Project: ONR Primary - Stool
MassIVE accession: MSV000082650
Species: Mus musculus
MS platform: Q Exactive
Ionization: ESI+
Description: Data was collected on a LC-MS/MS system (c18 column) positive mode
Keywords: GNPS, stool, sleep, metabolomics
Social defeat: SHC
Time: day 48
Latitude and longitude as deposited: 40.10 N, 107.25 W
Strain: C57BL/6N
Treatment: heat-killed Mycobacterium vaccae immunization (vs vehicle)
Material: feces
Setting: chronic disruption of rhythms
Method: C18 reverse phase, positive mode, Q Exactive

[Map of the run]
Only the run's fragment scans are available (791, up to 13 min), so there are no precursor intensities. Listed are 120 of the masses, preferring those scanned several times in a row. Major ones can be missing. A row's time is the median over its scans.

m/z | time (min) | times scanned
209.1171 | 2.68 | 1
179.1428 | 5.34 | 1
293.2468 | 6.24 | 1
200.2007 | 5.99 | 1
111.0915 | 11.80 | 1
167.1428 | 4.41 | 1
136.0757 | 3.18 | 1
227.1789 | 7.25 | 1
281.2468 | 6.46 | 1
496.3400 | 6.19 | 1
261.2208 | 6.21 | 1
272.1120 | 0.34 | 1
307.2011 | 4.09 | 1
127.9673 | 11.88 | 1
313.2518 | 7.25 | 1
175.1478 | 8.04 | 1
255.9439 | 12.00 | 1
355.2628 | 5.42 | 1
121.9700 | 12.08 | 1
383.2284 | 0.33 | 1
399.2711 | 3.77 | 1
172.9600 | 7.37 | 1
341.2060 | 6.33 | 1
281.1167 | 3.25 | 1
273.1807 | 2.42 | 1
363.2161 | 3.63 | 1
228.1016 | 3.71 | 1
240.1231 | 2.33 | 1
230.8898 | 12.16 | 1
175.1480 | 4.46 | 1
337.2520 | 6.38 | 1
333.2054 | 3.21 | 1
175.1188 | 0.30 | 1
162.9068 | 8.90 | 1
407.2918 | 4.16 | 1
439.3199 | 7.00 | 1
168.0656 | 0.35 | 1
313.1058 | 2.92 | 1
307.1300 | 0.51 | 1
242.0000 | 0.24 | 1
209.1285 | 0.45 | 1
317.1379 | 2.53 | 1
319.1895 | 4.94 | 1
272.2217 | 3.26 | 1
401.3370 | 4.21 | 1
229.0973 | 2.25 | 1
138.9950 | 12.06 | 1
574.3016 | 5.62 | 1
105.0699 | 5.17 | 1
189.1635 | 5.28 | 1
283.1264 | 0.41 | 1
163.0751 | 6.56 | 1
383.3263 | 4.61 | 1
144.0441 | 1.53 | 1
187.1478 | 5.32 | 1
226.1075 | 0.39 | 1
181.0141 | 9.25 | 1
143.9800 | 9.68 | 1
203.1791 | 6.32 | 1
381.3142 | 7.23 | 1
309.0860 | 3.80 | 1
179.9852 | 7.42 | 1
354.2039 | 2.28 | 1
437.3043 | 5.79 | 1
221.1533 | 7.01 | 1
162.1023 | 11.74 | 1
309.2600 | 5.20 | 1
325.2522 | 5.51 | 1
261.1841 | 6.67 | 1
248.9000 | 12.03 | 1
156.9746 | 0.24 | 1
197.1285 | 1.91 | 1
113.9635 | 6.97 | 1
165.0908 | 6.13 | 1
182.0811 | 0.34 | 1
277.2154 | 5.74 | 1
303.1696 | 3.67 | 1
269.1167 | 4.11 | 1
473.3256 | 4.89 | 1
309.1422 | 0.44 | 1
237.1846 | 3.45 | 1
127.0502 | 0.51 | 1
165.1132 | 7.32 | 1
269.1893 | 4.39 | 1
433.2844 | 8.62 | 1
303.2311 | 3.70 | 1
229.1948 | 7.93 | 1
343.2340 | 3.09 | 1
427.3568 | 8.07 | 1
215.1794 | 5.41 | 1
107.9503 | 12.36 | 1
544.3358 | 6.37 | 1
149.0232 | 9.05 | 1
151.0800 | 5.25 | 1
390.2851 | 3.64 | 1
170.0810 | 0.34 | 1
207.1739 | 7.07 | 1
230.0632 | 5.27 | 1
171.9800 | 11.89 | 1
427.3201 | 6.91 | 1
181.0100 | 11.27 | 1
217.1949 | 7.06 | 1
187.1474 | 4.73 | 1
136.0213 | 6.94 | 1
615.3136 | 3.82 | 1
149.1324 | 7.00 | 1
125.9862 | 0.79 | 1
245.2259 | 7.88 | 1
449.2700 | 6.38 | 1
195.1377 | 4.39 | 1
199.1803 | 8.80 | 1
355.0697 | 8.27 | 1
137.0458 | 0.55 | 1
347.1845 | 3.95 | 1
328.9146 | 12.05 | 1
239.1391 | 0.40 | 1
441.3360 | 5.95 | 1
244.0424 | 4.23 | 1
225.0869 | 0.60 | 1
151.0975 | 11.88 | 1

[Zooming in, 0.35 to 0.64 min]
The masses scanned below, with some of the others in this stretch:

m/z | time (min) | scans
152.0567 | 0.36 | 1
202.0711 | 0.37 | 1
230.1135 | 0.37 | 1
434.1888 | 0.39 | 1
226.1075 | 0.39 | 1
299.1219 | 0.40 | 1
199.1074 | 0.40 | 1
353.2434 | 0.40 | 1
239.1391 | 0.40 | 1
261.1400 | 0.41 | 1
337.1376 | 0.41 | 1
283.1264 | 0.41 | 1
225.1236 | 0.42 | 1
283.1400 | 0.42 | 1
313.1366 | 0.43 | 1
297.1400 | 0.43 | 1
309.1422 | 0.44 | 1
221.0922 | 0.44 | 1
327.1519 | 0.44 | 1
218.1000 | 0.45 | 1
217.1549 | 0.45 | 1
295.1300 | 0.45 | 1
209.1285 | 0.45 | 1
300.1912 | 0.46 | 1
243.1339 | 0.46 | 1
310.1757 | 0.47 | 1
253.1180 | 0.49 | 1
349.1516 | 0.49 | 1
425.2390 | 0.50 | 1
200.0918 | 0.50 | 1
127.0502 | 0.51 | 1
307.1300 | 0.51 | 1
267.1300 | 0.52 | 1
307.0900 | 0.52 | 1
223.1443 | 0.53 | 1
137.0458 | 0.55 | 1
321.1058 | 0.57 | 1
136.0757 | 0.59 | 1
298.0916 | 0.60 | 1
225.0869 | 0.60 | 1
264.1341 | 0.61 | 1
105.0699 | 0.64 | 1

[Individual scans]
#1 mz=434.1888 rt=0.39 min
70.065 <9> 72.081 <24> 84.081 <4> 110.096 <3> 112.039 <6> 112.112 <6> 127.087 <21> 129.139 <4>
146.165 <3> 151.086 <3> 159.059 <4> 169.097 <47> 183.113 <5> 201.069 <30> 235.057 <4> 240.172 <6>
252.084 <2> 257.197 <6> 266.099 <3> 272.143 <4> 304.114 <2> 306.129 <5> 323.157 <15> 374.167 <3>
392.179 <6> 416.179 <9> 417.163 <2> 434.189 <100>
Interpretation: Likely formula C17H31N5O4S2 ([M+H]+, ion C17H32N5O4S2+). Estimated probability 0.87. Likely class: Carboxylic acids and derivatives.
Peaks: 70.065: C4H8N+; 72.081: C4H10N+; 84.081: C5H10N+; 110.096: C7H12N+; 112.039: C5H6NO2+; 112.112: C7H14N+; 127.087: C6H11N2O+; 129.139: C7H17N2+; 146.165: C7H20N3+; 151.086: C8H11N2O+; 159.059: C6H11N2OS+; 169.097: C8H13N2O2+; 183.113: C9H15N2O2+; 240.172: C12H22N3O2+ (loss of C5H10N2O2S2); 257.197: C12H25N4O2+ (loss of C5H7NO2S2); 266.099: C9H20N3O2S2+ (loss of C8H12N2O2); 272.143: C12H22N3O2S+ (loss of C5H10N2O2S); 304.114: C12H22N3O2S2+ (loss of C5H10N2O2); 306.129: C12H24N3O2S2+ (loss of C5H8N2O2); 323.157: C12H27N4O2S2+ (loss of C5H5NO2); 374.167: C15H28N5O2S2+ (loss of C2H4O2); 392.179: C15H30N5O3S2+ (loss of C2H2O); 416.179: C17H30N5O3S2+ (loss of H2O); 417.163: C17H29N4O4S2+ (loss of NH3); 434.189: C17H32N5O4S2+ (precursor)

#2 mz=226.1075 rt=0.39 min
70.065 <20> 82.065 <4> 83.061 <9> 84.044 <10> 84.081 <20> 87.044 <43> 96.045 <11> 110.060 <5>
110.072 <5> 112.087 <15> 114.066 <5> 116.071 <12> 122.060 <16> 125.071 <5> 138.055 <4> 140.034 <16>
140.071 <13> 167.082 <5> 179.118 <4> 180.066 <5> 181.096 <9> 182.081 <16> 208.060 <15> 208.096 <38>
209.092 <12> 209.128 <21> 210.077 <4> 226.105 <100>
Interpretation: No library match. No confident formula. Losses from the precursor: C2H6O to 180.066. Low-mass fragments fit 167.082 C8H11N2O2+, 140.071 C7H10NO2+, 140.034 C6H6NO3+, 138.055 C7H8NO2+, 122.060 C7H8NO+, 116.071 C5H10NO2+, 110.060 C6H8NO+, 96.045 C5H6NO+, 87.044 C4H7O2+, 84.081 C5H10N+, 84.044 C4H6NO+, 83.061 C4H7N2+, 82.065 C5H8N+, 70.065 C4H8N+.

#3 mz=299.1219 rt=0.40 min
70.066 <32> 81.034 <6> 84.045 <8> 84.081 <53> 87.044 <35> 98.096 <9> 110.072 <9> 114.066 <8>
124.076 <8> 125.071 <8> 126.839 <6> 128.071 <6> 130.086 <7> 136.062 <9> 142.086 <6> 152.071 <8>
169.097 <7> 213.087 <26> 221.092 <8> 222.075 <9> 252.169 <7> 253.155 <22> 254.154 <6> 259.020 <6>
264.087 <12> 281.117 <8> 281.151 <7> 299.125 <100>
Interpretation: Tentative composition C13H19N2O6+. Another ion of the same compound would help confirm this. Estimated probability 0.53.
Peaks: 70.066: C4H8N+; 81.034: C5H5O+; 84.045: C4H6NO+; 84.081: C5H10N+; 87.044: C4H7O2+; 98.096: C6H12N+; 124.076: C7H10NO+ (loss of C6H9NO5); 125.071: C6H9N2O+ (loss of C7H10O5); 128.071: C6H10NO2+ (loss of C7H9NO4); 130.086: C6H12NO2+ (loss of C7H7NO4); 142.086: C7H12NO2+ (loss of C6H7NO4); 152.071: C8H10NO2+ (loss of C5H9NO4); 169.097: C8H13N2O2+ (loss of C5H6O4); 213.087: C9H13N2O4+ (loss of C4H6O2); 221.092: C11H13N2O3+ (loss of C2H6O3); 264.087: C13H14NO5+ (loss of H2O + NH3); 299.125: C13H19N2O6+ (precursor)

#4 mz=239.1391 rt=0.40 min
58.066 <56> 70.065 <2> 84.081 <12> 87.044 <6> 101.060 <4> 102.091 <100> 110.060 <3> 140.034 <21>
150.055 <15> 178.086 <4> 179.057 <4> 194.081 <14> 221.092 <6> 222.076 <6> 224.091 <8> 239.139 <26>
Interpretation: Likely formula C12H18N2O3 ([M+H]+, ion C12H19N2O3+). A better scan would help confirm this. Estimated probability 0.82.
Peaks: 58.066: C3H8N+ (loss of C9H11NO3); 84.081: C5H10N+ (loss of C7H9NO3); 87.044: C4H7O2+ (loss of C8H12N2O); 102.091: C5H12NO+ (loss of C7H7NO2); 140.034: C6H6NO3+ (loss of C6H13N); 150.055: C8H8NO2+ (loss of C4H11NO); 178.086: C10H12NO2+ (loss of C2H7NO); 194.081: C10H12NO3+ (loss of C2H7N); 239.139: C12H19N2O3+ (precursor)

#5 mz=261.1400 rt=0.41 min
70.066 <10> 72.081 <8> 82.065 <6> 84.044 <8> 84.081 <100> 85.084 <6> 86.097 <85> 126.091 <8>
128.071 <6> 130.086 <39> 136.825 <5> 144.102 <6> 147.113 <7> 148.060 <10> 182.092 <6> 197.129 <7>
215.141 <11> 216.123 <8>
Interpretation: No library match. No confident formula. Low-mass fragments fit 147.113 C6H15N2O2+, 130.086 C6H12NO2+, 128.071 C6H10NO2+, 86.097 C5H12N+, 84.044 C4H6NO+, 82.065 C5H8N+, 72.081 C4H10N+, 70.066 C4H8N+.

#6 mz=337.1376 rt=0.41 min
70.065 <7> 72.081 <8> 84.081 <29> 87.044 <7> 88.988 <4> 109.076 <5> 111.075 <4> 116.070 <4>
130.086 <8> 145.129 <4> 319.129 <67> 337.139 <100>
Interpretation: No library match. Formula candidates: C16H21N2O6+, score 0.59. Top candidate: [M+H]+ of C16H20N2O6. Assuming C16H21N2O6+: assigned ions: 319.129 C16H19N2O5+, 130.086 C6H12NO2+, 116.070 C5H10NO2+, 109.076 C6H9N2+, 88.988 C2HO4+, 87.044 C4H7O2+, 84.081 C5H10N+, 72.081 C4H10N+, 70.065 C4H8N+.

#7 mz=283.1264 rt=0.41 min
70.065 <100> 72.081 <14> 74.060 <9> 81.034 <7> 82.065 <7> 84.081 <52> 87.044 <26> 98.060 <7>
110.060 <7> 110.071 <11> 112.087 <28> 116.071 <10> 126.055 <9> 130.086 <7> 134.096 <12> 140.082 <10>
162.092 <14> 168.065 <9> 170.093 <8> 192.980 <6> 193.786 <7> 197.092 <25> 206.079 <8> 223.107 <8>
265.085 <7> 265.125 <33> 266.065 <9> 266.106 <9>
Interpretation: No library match. No confident formula. Low-mass fragments fit 126.055 C6H8NO2+, 116.071 C5H10NO2+, 110.071 C5H8N3+, 110.060 C6H8NO+, 98.060 C5H8NO+, 87.044 C4H7O2+, 84.081 C5H10N+, 82.065 C5H8N+, 81.034 C5H5O+, 74.060 C3H8NO+, 72.081 C4H10N+, 70.065 C4H8N+.

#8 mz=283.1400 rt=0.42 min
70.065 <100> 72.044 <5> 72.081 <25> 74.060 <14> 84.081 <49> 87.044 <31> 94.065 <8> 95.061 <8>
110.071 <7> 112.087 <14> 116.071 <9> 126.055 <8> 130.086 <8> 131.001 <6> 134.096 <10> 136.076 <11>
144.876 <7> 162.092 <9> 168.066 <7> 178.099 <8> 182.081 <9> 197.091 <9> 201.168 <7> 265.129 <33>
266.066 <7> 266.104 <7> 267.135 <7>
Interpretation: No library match. Formula candidates: C12H19N4O4+, score 0.85. Top candidate: [M+H]+ of C12H18N4O4. Assuming C12H19N4O4+: peaks explained: 265.129 C12H17N4O3+, 197.091 C9H13N2O3+, 182.081 C9H12NO3+, 168.066 C8H10NO3+, 162.092 C10H12NO+, 136.076 C8H10NO+, 134.096 C9H12N+, 130.086 C6H12NO2+, 126.055 C6H8NO2+, 116.071 C5H10NO2+, 112.087 C5H10N3+, 110.071 C5H8N3+, 95.061 C5H7N2+, 94.065 C6H8N+, 87.044 C4H7O2+, 84.081 C5H10N+, 74.060 C3H8NO+, 72.081 C4H10N+, 72.044 C3H6NO+, 70.065 C4H8N+.

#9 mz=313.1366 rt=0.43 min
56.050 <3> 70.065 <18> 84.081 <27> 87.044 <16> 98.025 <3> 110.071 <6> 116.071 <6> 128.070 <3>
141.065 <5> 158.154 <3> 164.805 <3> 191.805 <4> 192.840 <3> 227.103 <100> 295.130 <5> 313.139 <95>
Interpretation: Tentative composition C14H21N2O6+. Estimated probability 0.64.
Peaks: 70.065: C4H8N+; 84.081: C5H10N+; 87.044: C4H7O2+; 116.071: C5H10NO2+ (loss of C9H11NO4); 141.065: C6H9N2O2+ (loss of C8H12O4); 227.103: C10H15N2O4+ (loss of C4H6O2); 295.130: C14H19N2O5+ (loss of H2O); 313.139: C14H21N2O6+ (precursor)

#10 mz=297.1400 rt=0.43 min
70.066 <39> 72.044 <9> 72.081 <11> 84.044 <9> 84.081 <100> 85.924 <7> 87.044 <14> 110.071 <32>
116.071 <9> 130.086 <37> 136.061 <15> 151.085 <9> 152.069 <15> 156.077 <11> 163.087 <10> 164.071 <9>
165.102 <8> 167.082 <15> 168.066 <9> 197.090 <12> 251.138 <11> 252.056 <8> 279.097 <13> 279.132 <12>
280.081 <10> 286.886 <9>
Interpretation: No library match. No confident formula. Low-mass fragments fit 167.082 C8H11N2O2+, 87.044 C4H7O2+, 84.081 C5H10N+, 84.044 C4H6NO+, 72.081 C4H10N+, 72.044 C3H6NO+, 70.066 C4H8N+.

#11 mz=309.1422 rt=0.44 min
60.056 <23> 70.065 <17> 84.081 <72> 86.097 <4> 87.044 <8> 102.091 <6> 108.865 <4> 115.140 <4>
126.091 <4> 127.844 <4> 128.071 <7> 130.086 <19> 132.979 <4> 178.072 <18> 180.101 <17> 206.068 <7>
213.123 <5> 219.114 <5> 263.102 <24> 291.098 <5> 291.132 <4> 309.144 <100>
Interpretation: Tentative composition C15H21N2O5+. Estimated probability 0.69.
Peaks: 70.065: C4H8N+; 84.081: C5H10N+; 86.097: C5H12N+; 87.044: C4H7O2+; 102.091: C5H12NO+; 126.091: C7H12NO+ (loss of C8H9NO4); 128.071: C6H10NO2+ (loss of C9H11NO3); 130.086: C6H12NO2+ (loss of C9H9NO3); 180.101: C10H14NO2+ (loss of C5H7NO3); 213.123: C10H17N2O3+ (loss of C5H4O2); 219.114: C12H15N2O2+ (loss of C3H6O3); 263.102: C13H15N2O4+ (loss of C2H6O); 309.144: C15H21N2O5+ (precursor)

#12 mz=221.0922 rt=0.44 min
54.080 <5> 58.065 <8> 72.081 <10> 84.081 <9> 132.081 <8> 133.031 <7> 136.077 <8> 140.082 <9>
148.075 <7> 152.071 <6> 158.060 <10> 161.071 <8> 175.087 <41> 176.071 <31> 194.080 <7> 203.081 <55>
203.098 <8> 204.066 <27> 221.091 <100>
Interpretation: Ion formula C11H13N2O3+; adduct and structure open. Estimated probability 1.00.
Peaks: 58.065: C3H8N+ (loss of C8H5NO3); 84.081: C5H10N+ (loss of C6H3NO3); 132.081: C9H10N+ (loss of C2H3NO3); 136.077: C8H10NO+ (loss of C3H3NO2); 152.071: C8H10NO2+ (loss of C3H3NO); 158.060: C10H8NO+ (loss of CH5NO2); 161.071: C9H9N2O+ (loss of C2H4O2); 175.087: C10H11N2O+ (loss of CH2O2); 176.071: C10H10NO2+ (loss of CH3NO); 194.080: C10H12NO3+ (loss of HCN); 203.081: C11H11N2O2+ (loss of H2O); 204.066: C11H10NO3+ (loss of NH3); 221.091: C11H13N2O3+ (precursor)
Ranked candidates for C11H12N2O3 [M+H]+: 0.06 Oxindolylalanine, NC(CC1C(=O)Nc2ccccc21)C(=O)O; 0.04 5-hydroxy-l-tryptophan, NC(Cc1c[nH]c2ccc(O)cc12)C(=O)O; 0.90 something else

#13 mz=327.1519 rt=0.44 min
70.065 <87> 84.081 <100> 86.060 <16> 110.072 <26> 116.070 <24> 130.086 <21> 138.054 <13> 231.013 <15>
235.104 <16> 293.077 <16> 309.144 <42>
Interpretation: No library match. No confident formula. Low-mass fragments fit 130.086 C6H12NO2+, 116.070 C5H10NO2+, 86.060 C4H8NO+, 84.081 C5H10N+, 70.065 C4H8N+.

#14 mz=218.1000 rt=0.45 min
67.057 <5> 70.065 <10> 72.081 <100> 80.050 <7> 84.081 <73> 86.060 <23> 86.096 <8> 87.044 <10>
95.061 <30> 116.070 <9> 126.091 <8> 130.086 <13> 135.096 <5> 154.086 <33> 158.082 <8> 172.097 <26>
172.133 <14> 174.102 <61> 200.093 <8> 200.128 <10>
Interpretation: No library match. No confident formula. Low-mass fragments fit 116.070 C5H10NO2+, 95.061 C5H7N2+, 86.096 C5H12N+, 80.050 C5H6N+, 72.081 C4H10N+.

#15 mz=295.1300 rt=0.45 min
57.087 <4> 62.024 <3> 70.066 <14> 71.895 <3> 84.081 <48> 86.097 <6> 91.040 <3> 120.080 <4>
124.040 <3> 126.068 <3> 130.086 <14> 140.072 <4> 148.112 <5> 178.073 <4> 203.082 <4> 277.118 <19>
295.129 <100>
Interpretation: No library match. No confident formula. Low-mass fragments fit 148.112 C10H14N+, 130.086 C6H12NO2+, 124.040 C6H6NO2+, 86.097 C5H12N+, 84.081 C5H10N+, 70.066 C4H8N+.

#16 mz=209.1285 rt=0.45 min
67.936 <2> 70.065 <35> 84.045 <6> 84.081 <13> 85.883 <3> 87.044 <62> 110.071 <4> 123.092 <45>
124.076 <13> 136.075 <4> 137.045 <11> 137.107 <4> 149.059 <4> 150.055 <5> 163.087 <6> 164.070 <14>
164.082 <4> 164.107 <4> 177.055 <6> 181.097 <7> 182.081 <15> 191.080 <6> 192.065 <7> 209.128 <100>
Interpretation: Tentative composition C11H17N2O2+. Estimated probability 0.59.
Peaks: 70.065: C4H8N+ (loss of C7H9NO2); 84.045: C4H6NO+ (loss of C7H11NO); 84.081: C5H10N+ (loss of C6H7NO2); 87.044: C4H7O2+ (loss of C7H10N2); 123.092: C7H11N2+ (loss of C4H6O2); 124.076: C7H10NO+ (loss of C4H7NO); 136.075: C8H10NO+ (loss of C3H7NO); 137.107: C8H13N2+ (loss of C3H4O2); 149.059: C9H9O2+ (loss of C2H8N2); 150.055: C8H8NO2+ (loss of C3H9N); 163.087: C9H11N2O+ (loss of C2H6O); 164.070: C9H10NO2+ (loss of C2H7N); 164.107: C10H14NO+ (loss of CH3NO); 181.097: C9H13N2O2+ (loss of C2H4); 209.128: C11H17N2O2+ (precursor)

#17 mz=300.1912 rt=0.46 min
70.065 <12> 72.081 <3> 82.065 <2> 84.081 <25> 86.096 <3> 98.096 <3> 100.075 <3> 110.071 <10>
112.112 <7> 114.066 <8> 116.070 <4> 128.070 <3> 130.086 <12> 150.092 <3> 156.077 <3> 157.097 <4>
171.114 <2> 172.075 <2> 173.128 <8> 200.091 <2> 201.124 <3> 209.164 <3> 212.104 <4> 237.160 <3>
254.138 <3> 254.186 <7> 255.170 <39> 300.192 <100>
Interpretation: Tentative composition C14H26N3O4+. A better scan would help confirm this. Estimated probability 0.72.
Peaks: 70.065: C4H8N+; 72.081: C4H10N+; 82.065: C5H8N+; 84.081: C5H10N+; 86.096: C5H12N+; 98.096: C6H12N+; 100.075: C5H10NO+; 110.071: C5H8N3+ (loss of C9H18O4); 112.112: C7H14N+ (loss of C7H12N2O4); 114.066: C4H8N3O+ (loss of C10H18O3); 116.070: C5H10NO2+ (loss of C9H16N2O2); 128.070: C6H10NO2+ (loss of C8H16N2O2); 130.086: C6H12NO2+ (loss of C8H14N2O2); 150.092: C9H12NO+ (loss of C5H14N2O3); 156.077: C6H10N3O2+ (loss of C8H16O2); 157.097: C7H13N2O2+ (loss of C7H13NO2); 172.075: C11H10NO+; 173.128: C8H17N2O2+ (loss of C6H9NO2); 200.091: C9H14NO4+ (loss of C5H12N2); 201.124: C9H17N2O3+ (loss of C5H9NO); 209.164: C12H21N2O+ (loss of C2H5NO3); 212.104: C11H16O4+•; 237.160: C13H21N2O2+ (loss of CH5NO2); 254.138: C13H20NO4+ (loss of CH6N2); 254.186: C13H24N3O2+ (loss of CH2O2); 255.170: C13H23N2O3+ (loss of CH3NO); 300.192: C14H26N3O4+ (precursor)

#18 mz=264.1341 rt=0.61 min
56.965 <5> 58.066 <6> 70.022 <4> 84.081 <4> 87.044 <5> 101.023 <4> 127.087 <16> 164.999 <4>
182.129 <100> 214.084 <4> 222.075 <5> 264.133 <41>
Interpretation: Formula C13H17N3O3 ([M+H]+), rings plus double bonds: 7. No structure assigned.
Peaks: 58.066: C3H8N+; 84.081: C5H10N+ (loss of C8H8N2O3); 87.044: C4H7O2+ (loss of C9H11N3O); 127.087: C6H11N2O+ (loss of C7H7NO2); 182.129: C9H16N3O+ (loss of C4H2O2); 264.133: C13H18N3O3+ (precursor)

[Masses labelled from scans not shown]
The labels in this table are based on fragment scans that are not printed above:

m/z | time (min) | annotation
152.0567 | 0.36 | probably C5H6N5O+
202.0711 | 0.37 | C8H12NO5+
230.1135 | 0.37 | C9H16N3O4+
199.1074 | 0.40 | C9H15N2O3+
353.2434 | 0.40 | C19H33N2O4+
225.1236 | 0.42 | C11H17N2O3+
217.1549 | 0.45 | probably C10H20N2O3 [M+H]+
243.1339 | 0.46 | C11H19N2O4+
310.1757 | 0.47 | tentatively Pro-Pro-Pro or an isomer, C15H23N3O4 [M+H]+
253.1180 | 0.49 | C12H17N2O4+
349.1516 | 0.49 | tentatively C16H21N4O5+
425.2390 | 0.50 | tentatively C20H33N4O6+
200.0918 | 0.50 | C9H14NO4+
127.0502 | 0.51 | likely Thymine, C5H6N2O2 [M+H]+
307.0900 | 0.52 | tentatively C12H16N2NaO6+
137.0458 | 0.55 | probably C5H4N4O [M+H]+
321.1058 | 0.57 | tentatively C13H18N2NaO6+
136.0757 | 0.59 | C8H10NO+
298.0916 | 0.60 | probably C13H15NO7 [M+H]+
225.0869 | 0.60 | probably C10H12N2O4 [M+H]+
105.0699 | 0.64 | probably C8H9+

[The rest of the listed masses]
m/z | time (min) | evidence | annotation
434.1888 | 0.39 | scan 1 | probably C17H31N5O4S2 [M+H]+
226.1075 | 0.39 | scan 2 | unlabelled
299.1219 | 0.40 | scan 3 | tentatively C13H19N2O6+
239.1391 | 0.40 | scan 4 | probably C12H18N2O3 [M+H]+
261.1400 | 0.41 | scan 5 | unlabelled
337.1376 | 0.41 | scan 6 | unlabelled
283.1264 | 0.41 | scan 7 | unlabelled
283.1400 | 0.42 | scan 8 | unlabelled
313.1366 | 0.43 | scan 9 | tentatively C14H21N2O6+
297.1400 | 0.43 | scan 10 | unlabelled
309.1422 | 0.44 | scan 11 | tentatively C15H21N2O5+
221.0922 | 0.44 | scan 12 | C11H13N2O3+
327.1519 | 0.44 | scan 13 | unlabelled
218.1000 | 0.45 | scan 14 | unlabelled
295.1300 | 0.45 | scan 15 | unlabelled
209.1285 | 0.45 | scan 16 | tentatively C11H17N2O2+
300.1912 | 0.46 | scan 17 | tentatively C14H26N3O4+
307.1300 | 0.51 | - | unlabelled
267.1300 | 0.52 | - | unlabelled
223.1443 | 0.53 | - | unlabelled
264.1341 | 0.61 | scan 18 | probably C13H17N3O3 [M+H]+